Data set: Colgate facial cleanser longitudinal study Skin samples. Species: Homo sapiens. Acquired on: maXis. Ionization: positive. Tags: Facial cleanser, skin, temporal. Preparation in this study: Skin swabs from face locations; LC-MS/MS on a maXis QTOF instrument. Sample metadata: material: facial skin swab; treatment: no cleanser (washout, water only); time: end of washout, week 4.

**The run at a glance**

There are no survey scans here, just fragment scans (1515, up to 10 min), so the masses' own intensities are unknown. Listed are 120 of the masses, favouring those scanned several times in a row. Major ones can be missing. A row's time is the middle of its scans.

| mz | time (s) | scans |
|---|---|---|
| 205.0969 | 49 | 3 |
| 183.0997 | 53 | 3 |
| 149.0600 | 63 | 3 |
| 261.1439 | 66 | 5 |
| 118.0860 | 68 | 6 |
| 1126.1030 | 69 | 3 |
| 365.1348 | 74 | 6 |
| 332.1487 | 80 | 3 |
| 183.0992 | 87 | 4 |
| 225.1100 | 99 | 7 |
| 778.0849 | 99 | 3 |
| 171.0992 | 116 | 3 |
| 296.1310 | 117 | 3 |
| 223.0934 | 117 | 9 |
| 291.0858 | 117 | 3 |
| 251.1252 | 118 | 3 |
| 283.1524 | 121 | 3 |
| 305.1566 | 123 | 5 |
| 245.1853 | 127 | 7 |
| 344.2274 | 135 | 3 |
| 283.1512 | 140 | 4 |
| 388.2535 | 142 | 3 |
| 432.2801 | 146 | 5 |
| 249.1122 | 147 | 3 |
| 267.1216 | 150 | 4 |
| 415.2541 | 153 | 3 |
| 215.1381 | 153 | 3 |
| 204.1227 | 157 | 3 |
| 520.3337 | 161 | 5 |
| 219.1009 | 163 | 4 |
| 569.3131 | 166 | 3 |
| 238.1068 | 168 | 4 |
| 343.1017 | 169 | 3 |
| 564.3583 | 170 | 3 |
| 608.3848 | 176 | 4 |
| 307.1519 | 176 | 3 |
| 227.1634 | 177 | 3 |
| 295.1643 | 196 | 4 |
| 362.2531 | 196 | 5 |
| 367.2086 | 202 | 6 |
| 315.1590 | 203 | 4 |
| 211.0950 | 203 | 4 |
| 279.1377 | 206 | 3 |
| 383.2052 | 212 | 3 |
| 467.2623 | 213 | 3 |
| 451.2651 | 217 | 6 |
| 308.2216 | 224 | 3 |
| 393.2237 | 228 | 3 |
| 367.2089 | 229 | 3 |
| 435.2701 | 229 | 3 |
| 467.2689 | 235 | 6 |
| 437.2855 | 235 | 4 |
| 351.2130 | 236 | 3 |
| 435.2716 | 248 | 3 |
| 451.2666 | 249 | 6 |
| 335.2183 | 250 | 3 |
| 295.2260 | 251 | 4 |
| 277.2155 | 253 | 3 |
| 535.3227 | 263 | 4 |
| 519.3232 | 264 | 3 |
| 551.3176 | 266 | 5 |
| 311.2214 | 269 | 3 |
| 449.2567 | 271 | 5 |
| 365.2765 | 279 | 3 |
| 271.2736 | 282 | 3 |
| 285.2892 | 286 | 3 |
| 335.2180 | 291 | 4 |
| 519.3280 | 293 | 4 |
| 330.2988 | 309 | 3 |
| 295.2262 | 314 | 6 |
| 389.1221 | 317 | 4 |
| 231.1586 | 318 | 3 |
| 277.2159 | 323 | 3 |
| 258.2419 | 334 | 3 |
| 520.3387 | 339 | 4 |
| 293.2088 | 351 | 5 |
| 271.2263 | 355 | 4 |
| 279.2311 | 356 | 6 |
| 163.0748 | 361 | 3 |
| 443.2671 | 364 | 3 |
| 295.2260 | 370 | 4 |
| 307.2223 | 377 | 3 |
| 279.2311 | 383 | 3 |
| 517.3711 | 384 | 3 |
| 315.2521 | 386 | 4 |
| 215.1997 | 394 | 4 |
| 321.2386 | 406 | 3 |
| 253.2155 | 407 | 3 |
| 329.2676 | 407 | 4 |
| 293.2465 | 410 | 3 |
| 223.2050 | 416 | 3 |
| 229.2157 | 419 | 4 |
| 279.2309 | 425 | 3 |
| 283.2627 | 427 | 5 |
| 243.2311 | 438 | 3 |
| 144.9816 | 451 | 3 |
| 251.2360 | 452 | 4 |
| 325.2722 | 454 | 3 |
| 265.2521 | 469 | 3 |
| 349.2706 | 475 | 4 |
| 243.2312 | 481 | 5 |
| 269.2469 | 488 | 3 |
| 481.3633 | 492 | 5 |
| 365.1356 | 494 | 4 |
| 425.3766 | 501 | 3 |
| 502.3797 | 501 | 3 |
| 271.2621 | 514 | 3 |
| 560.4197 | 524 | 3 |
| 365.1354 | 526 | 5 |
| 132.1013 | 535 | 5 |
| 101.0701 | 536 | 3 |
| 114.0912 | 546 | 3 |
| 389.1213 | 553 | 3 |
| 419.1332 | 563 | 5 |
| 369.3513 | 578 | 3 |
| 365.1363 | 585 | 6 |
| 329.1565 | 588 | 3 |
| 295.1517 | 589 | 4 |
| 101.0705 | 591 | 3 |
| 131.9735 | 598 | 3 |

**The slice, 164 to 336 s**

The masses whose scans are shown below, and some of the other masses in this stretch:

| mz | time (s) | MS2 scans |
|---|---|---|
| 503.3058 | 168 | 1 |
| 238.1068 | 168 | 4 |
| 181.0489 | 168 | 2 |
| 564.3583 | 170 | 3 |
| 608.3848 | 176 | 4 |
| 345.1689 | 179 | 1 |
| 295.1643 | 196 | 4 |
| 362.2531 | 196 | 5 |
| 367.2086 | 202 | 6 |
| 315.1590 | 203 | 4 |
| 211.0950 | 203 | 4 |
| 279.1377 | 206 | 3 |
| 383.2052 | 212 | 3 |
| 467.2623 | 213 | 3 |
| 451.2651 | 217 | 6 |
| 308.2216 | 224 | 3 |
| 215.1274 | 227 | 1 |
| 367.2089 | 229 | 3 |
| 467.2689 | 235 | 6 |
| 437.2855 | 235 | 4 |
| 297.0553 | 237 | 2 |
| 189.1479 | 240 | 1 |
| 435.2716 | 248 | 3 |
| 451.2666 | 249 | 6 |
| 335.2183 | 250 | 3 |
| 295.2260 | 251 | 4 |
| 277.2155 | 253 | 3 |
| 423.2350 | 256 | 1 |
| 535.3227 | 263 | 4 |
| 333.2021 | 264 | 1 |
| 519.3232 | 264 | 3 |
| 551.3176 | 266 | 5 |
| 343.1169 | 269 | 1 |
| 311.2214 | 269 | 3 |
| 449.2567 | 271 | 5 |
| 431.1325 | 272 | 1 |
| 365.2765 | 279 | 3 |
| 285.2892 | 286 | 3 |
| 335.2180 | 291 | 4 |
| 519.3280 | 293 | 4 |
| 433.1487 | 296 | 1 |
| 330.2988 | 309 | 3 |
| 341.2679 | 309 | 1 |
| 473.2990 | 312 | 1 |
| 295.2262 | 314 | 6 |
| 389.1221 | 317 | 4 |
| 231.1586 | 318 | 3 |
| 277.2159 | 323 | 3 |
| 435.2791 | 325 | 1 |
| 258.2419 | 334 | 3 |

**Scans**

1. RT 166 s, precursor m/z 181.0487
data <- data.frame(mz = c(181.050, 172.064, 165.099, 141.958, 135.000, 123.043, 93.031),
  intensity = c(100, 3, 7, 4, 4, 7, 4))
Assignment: Likely formula C9H8O4 ([M+H]+, ion C9H9O4+).

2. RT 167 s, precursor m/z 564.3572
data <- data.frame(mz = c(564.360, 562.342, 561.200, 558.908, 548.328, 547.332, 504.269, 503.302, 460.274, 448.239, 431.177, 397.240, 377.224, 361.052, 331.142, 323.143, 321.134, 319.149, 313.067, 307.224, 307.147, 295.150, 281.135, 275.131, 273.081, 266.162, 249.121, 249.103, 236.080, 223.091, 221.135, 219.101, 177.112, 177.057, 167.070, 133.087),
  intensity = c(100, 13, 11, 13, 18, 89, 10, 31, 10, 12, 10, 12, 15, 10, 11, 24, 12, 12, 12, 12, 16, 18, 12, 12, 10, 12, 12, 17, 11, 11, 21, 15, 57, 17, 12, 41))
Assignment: Best ion formula, uncertain: C24H54NO13+.

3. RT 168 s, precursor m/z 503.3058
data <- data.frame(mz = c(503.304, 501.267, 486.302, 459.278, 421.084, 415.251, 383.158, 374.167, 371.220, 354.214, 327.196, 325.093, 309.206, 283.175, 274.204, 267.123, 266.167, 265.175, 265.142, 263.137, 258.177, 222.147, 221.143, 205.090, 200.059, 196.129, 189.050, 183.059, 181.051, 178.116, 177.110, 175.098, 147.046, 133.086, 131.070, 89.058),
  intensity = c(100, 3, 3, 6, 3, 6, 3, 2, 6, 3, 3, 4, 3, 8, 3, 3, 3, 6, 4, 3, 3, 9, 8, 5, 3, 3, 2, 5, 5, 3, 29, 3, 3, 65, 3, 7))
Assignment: Likely undecaethylene glycol, OCCOCCOCCOCCOCCOCCOCCOCCOCCOCCOCCO (C22H46O12, [M+H]+).
Possible structures for C22H46O12 [M+H]+ (probability): undecaethylene glycol, OCCOCCOCCOCCOCCOCCOCCOCCOCCOCCOCCO (83%); something else (17%)
Assigned peaks: 131.070: C6H11O3+; 133.086: C6H13O3+ from *CCOCCOCCO; 265.142: C15H21O4+; 267.123: C14H19O5+; 283.175: C12H27O7+ from *OCCOCCOCCOCCOCCOCCO; 415.251: C18H39O10+ from *OCCOCCOCCOCCOCCOCCOCCOCCOCCO; 459.278: C20H43O11+; 503.304: C22H47O12+ precursor

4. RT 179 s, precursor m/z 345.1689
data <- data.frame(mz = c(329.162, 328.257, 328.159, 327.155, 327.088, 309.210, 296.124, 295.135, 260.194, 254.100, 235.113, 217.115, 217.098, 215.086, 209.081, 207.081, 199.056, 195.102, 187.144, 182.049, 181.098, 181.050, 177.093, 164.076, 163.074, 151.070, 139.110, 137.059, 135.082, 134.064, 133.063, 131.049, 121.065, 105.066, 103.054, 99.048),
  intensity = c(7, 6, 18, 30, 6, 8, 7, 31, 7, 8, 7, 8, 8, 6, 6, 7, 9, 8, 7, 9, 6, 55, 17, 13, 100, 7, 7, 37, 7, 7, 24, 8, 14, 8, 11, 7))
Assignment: Composition C20H25O5+; not identified further.
Possible structures for C20H26O6 [M+H-H2O]+ (probability): Secoisolariciresinol, COc1cc(CC(CO)C(CO)Cc2ccc(O)c(OC)c2)ccc1O (21%); something else (79%)
Assigned peaks: 103.054: C8H7+; 121.065: C8H9O+; 131.049: C9H7O+; 137.059: C8H9O2+; 163.074: C10H11O2+; 181.050: C9H9O4+; 195.102: C11H15O3+; 209.081: C11H13O4+; 215.086: C17H11+; 235.113: C17H15O+; 295.135: C19H19O3+

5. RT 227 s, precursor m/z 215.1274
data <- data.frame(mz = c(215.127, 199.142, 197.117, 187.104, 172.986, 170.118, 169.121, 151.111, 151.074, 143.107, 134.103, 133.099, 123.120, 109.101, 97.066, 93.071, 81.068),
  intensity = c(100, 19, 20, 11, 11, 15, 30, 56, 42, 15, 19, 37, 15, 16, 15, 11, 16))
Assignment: Likely formula C11H18O4 ([M+H]+, ion C11H19O4+).
Assigned peaks: 81.068: C6H9+; 97.066: C6H9O+; 109.101: C8H13+; 143.107: C8H15O2+; 151.074: C9H11O2+; 151.111: C10H15O+; 169.121: C10H17O2+; 197.117: C11H17O3+; 215.127: C11H19O4+ precursor

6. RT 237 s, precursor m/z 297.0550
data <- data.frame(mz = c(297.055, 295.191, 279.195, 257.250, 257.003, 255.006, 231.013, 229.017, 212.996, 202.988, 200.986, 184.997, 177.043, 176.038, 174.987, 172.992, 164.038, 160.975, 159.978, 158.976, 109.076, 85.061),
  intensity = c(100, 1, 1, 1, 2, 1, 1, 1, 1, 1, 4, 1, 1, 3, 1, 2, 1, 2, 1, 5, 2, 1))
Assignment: imazalil, C=CCOC(Cn1ccnc1)c1ccc(Cl)cc1Cl; C14H14Cl2N2O, [M+H]+. No standard was run. Class: Benzene and substituted derivatives.
Possible structures for C14H14Cl2N2O [M+H]+ (probability): imazalil, C=CCOC(Cn1ccnc1)c1ccc(Cl)cc1Cl (96%); something else (4%)
Assigned peaks: 109.076: C6H9N2+; 158.976: C7H5Cl2+; 172.992: C8H7Cl2+; 200.986: C9H7Cl2O+; 212.996: C9H7Cl2N2+; 229.017: C11H11Cl2O+ from *CC(OCC=C)c1ccc(Cl)cc1Cl; 297.055: C14H15Cl2N2O+ precursor

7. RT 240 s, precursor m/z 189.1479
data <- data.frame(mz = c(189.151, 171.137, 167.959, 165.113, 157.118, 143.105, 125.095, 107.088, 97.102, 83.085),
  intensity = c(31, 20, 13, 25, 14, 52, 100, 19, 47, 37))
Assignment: Likely formula C10H20O3 ([M+H]+, ion C10H21O3+).
Assigned peaks: 83.085: C6H11+; 125.095: C8H13O+; 143.105: C8H15O2+; 171.137: C10H19O2+

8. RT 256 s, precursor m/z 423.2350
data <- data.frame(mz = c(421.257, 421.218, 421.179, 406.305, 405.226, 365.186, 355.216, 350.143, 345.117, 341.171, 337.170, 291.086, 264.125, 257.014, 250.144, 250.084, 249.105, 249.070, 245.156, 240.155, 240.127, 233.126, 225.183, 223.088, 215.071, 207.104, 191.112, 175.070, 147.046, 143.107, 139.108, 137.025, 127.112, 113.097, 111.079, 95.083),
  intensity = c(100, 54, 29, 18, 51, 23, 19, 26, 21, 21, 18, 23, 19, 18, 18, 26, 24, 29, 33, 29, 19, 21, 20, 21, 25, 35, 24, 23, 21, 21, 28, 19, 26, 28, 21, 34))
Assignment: Precursor loses H2O to 405.226. By mass alone: 143.107 C8H15O2+, 113.097 C7H13O+. No formula scored well. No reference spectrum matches.

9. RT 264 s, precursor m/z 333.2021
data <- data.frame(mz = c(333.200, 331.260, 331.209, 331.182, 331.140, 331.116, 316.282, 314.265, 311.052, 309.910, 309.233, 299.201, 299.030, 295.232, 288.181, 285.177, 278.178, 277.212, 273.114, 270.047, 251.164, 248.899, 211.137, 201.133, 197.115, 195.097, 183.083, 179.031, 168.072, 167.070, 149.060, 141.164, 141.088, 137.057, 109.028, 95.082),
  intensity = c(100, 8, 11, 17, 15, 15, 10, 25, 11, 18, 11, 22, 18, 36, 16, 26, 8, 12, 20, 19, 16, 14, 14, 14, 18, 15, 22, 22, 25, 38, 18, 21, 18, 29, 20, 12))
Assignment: Precursor loses CH3NO to 288.181. By mass alone: 141.164 C10H21+. No formula scored well. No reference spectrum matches.

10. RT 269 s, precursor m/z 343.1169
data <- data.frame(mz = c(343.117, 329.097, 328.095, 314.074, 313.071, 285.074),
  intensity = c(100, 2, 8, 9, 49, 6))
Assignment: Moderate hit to 6-Demethoxytangeretin, COc1ccc(-c2cc(=O)c3c(OC)cc(OC)c(OC)c3o2)cc1; C19H18O6 as [M+H]+. The formula is firmer than the structure. Belongs to Phenylpropanoids and polyketides > Flavonoids.
Assigned peaks: 285.074: C16H13O5+; 313.071: C17H13O6+; 343.117: C19H19O6+ precursor

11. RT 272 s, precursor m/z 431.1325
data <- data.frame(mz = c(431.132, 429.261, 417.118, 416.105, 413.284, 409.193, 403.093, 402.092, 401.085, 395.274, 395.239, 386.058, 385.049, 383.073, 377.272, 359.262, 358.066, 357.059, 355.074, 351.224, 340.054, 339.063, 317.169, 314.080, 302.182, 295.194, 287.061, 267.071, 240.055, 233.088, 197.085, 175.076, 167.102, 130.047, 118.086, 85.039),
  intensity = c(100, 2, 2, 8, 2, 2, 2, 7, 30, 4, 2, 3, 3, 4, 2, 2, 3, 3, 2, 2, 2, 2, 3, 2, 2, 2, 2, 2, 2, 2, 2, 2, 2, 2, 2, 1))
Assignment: Composition C22H23O9+; not identified further.
Assigned peaks: 175.076: C11H11O2+; 267.071: C9H15O9+; 357.059: C18H13O8+; 383.073: C20H15O8+; 401.085: C20H17O9+; 417.118: C21H21O9+; 431.132: C22H23O9+ precursor

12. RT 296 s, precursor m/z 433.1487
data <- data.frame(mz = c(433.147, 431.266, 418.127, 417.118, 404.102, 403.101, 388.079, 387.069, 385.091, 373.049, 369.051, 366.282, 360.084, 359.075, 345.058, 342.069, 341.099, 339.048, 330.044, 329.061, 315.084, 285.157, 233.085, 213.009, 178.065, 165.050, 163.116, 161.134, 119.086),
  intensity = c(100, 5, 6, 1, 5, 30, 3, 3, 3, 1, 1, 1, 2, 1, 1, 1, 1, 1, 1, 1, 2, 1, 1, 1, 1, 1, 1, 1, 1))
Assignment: Likely formula C22H24O9 ([M+H]+, ion C22H25O9+). Class: Flavonoids.
Possible structures for C22H24O9 [M+H]+ (probability): Agecorynin C, COc1cc(OC)c(-c2cc(=O)c3c(OC)c(OC)c(OC)c(OC)c3o2)cc1OC (10%); Benthamitin, COc1cc(OC)c(-c2oc3cc(OC)c(OC)c(OC)c3c(=O)c2OC)cc1OC (3%); something else (87%)
Assigned peaks: 315.084: C17H15O6+; 345.058: C17H13O8+; 385.091: C20H17O8+; 403.101: C20H19O9+; 433.147: C22H25O9+ precursor

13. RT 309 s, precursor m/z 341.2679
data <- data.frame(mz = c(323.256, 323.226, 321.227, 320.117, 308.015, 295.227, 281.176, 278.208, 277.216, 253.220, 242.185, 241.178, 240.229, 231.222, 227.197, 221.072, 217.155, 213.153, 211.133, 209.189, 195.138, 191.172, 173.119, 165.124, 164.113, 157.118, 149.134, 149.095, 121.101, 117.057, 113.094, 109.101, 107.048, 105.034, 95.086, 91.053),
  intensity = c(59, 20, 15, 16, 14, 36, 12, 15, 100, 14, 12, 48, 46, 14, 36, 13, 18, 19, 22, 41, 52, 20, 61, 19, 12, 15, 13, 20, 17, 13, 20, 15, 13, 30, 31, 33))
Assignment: Composition C20H37O4+; not identified further.
Assigned peaks: 91.053: C7H7+; 95.086: C7H11+; 105.034: C7H5O+; 107.048: C7H7O+; 109.101: C8H13+; 121.101: C9H13+; 149.095: C10H13O+; 195.138: C12H19O2+; 209.189: C14H25O+; 211.133: C12H19O3+; 241.178: C14H25O3+; 277.216: C18H29O2+; 295.227: C18H31O3+; 323.256: C20H35O3+

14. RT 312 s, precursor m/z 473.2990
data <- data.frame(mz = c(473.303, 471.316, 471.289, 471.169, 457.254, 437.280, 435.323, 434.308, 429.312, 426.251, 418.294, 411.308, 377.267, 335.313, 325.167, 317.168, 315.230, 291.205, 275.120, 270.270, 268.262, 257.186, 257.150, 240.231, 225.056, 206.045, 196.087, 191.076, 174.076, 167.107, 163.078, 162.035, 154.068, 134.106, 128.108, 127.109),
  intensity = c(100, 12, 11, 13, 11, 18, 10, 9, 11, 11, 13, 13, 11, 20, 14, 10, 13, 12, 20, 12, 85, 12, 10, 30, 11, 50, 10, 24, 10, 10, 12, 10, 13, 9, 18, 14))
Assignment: Best ion formula, uncertain: C22H46N2NaO5S+. Another ion of the same compound would help confirm this.
Assigned peaks: 128.108: C7H14NO+; 154.068: C8H12NS+; 163.078: C7H15O2S+; 167.107: C10H15O2+; 174.076: C7H12NO4+; 240.231: C15H30NO+; 268.262: C17H34NO+; 411.308: C22H44NaO5+; 429.312: C21H46N2NaO3S+; 473.303: C22H46N2NaO5S+ precursor

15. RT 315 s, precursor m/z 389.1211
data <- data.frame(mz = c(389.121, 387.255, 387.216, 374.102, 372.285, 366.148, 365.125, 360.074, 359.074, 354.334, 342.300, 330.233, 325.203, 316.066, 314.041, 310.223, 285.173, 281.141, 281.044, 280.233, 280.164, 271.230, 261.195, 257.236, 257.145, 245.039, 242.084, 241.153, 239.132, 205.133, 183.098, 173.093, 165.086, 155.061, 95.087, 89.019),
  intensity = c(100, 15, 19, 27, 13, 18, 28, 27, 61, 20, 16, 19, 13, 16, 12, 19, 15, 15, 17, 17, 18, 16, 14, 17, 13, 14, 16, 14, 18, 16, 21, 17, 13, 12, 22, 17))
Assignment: Composition C20H21O8+; not identified further. A better scan would help confirm this. Some main peaks are unassigned, so the spectrum may be mixed.

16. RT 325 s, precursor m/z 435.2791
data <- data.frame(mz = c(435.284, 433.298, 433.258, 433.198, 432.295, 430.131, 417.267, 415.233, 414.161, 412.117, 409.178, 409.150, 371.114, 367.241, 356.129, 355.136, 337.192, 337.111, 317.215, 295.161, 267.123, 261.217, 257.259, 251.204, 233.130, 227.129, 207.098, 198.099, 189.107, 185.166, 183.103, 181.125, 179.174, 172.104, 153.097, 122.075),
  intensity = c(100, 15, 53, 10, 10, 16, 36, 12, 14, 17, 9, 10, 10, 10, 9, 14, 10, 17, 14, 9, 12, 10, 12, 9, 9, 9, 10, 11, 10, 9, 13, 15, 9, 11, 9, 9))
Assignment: Precursor loses H2O to 417.267. No formula scored well. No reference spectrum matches.

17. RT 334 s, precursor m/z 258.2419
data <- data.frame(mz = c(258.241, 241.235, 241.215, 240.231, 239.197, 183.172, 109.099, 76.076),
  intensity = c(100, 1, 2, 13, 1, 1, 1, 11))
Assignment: Composition C15H32NO2+; not identified further. Class: Fatty Acyls.
Assigned peaks: 76.076: C3H10NO+; 240.231: C15H30NO+; 241.215: C15H29O2+; 258.241: C15H32NO2+ precursor

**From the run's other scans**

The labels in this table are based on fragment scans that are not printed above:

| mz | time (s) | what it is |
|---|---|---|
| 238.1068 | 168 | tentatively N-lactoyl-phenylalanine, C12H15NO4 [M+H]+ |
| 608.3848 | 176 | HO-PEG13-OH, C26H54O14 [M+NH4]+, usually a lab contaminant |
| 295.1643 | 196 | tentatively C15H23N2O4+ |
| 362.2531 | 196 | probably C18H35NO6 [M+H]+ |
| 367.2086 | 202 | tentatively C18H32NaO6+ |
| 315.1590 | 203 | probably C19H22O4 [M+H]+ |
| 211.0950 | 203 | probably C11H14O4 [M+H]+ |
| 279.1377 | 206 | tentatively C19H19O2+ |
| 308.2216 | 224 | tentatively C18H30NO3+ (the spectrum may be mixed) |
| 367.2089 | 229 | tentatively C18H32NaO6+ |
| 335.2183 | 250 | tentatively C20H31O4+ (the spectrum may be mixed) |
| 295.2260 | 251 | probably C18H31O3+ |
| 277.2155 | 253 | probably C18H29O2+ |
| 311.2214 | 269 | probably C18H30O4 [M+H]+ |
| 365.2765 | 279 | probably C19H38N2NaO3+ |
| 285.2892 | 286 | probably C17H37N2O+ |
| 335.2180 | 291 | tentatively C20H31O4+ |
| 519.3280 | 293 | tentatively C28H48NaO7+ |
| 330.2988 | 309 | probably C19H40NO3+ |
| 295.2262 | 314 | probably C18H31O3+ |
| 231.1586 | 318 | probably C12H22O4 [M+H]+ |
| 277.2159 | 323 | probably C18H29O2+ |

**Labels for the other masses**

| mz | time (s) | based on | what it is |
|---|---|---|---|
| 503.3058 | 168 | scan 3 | likely undecaethylene glycol, C22H46O12 [M+H]+, usually a lab contaminant |
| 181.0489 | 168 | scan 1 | probably C9H8O4 [M+H]+ |
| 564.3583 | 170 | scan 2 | tentatively C24H54NO13+, in a PEG-type series, so probably a contaminant |
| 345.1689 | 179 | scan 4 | C20H25O5+ |
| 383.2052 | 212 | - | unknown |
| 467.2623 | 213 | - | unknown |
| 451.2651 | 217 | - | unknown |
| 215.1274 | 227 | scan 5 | probably C11H18O4 [M+H]+ |
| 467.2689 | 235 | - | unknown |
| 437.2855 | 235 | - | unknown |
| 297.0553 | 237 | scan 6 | imazalil, C14H14Cl2N2O [M+H]+ |
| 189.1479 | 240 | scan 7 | probably C10H20O3 [M+H]+ |
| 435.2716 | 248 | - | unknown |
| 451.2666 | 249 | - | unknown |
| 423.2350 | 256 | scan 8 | unknown |
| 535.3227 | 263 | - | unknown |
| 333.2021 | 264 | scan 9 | unknown |
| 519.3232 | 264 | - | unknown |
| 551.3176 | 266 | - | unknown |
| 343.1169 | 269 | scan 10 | tentatively 6-Demethoxytangeretin or an isomer, C19H18O6 [M+H]+ |
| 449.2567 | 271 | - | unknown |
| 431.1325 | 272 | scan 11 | C22H23O9+ |
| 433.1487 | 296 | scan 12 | probably C22H24O9 [M+H]+ |
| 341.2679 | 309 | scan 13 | C20H37O4+ |
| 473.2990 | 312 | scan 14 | tentatively C22H46N2NaO5S+ |
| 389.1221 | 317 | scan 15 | probably C20H21O8+ (the spectrum may be mixed) |
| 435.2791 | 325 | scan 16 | unknown |
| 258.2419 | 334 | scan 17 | C15H32NO2+ |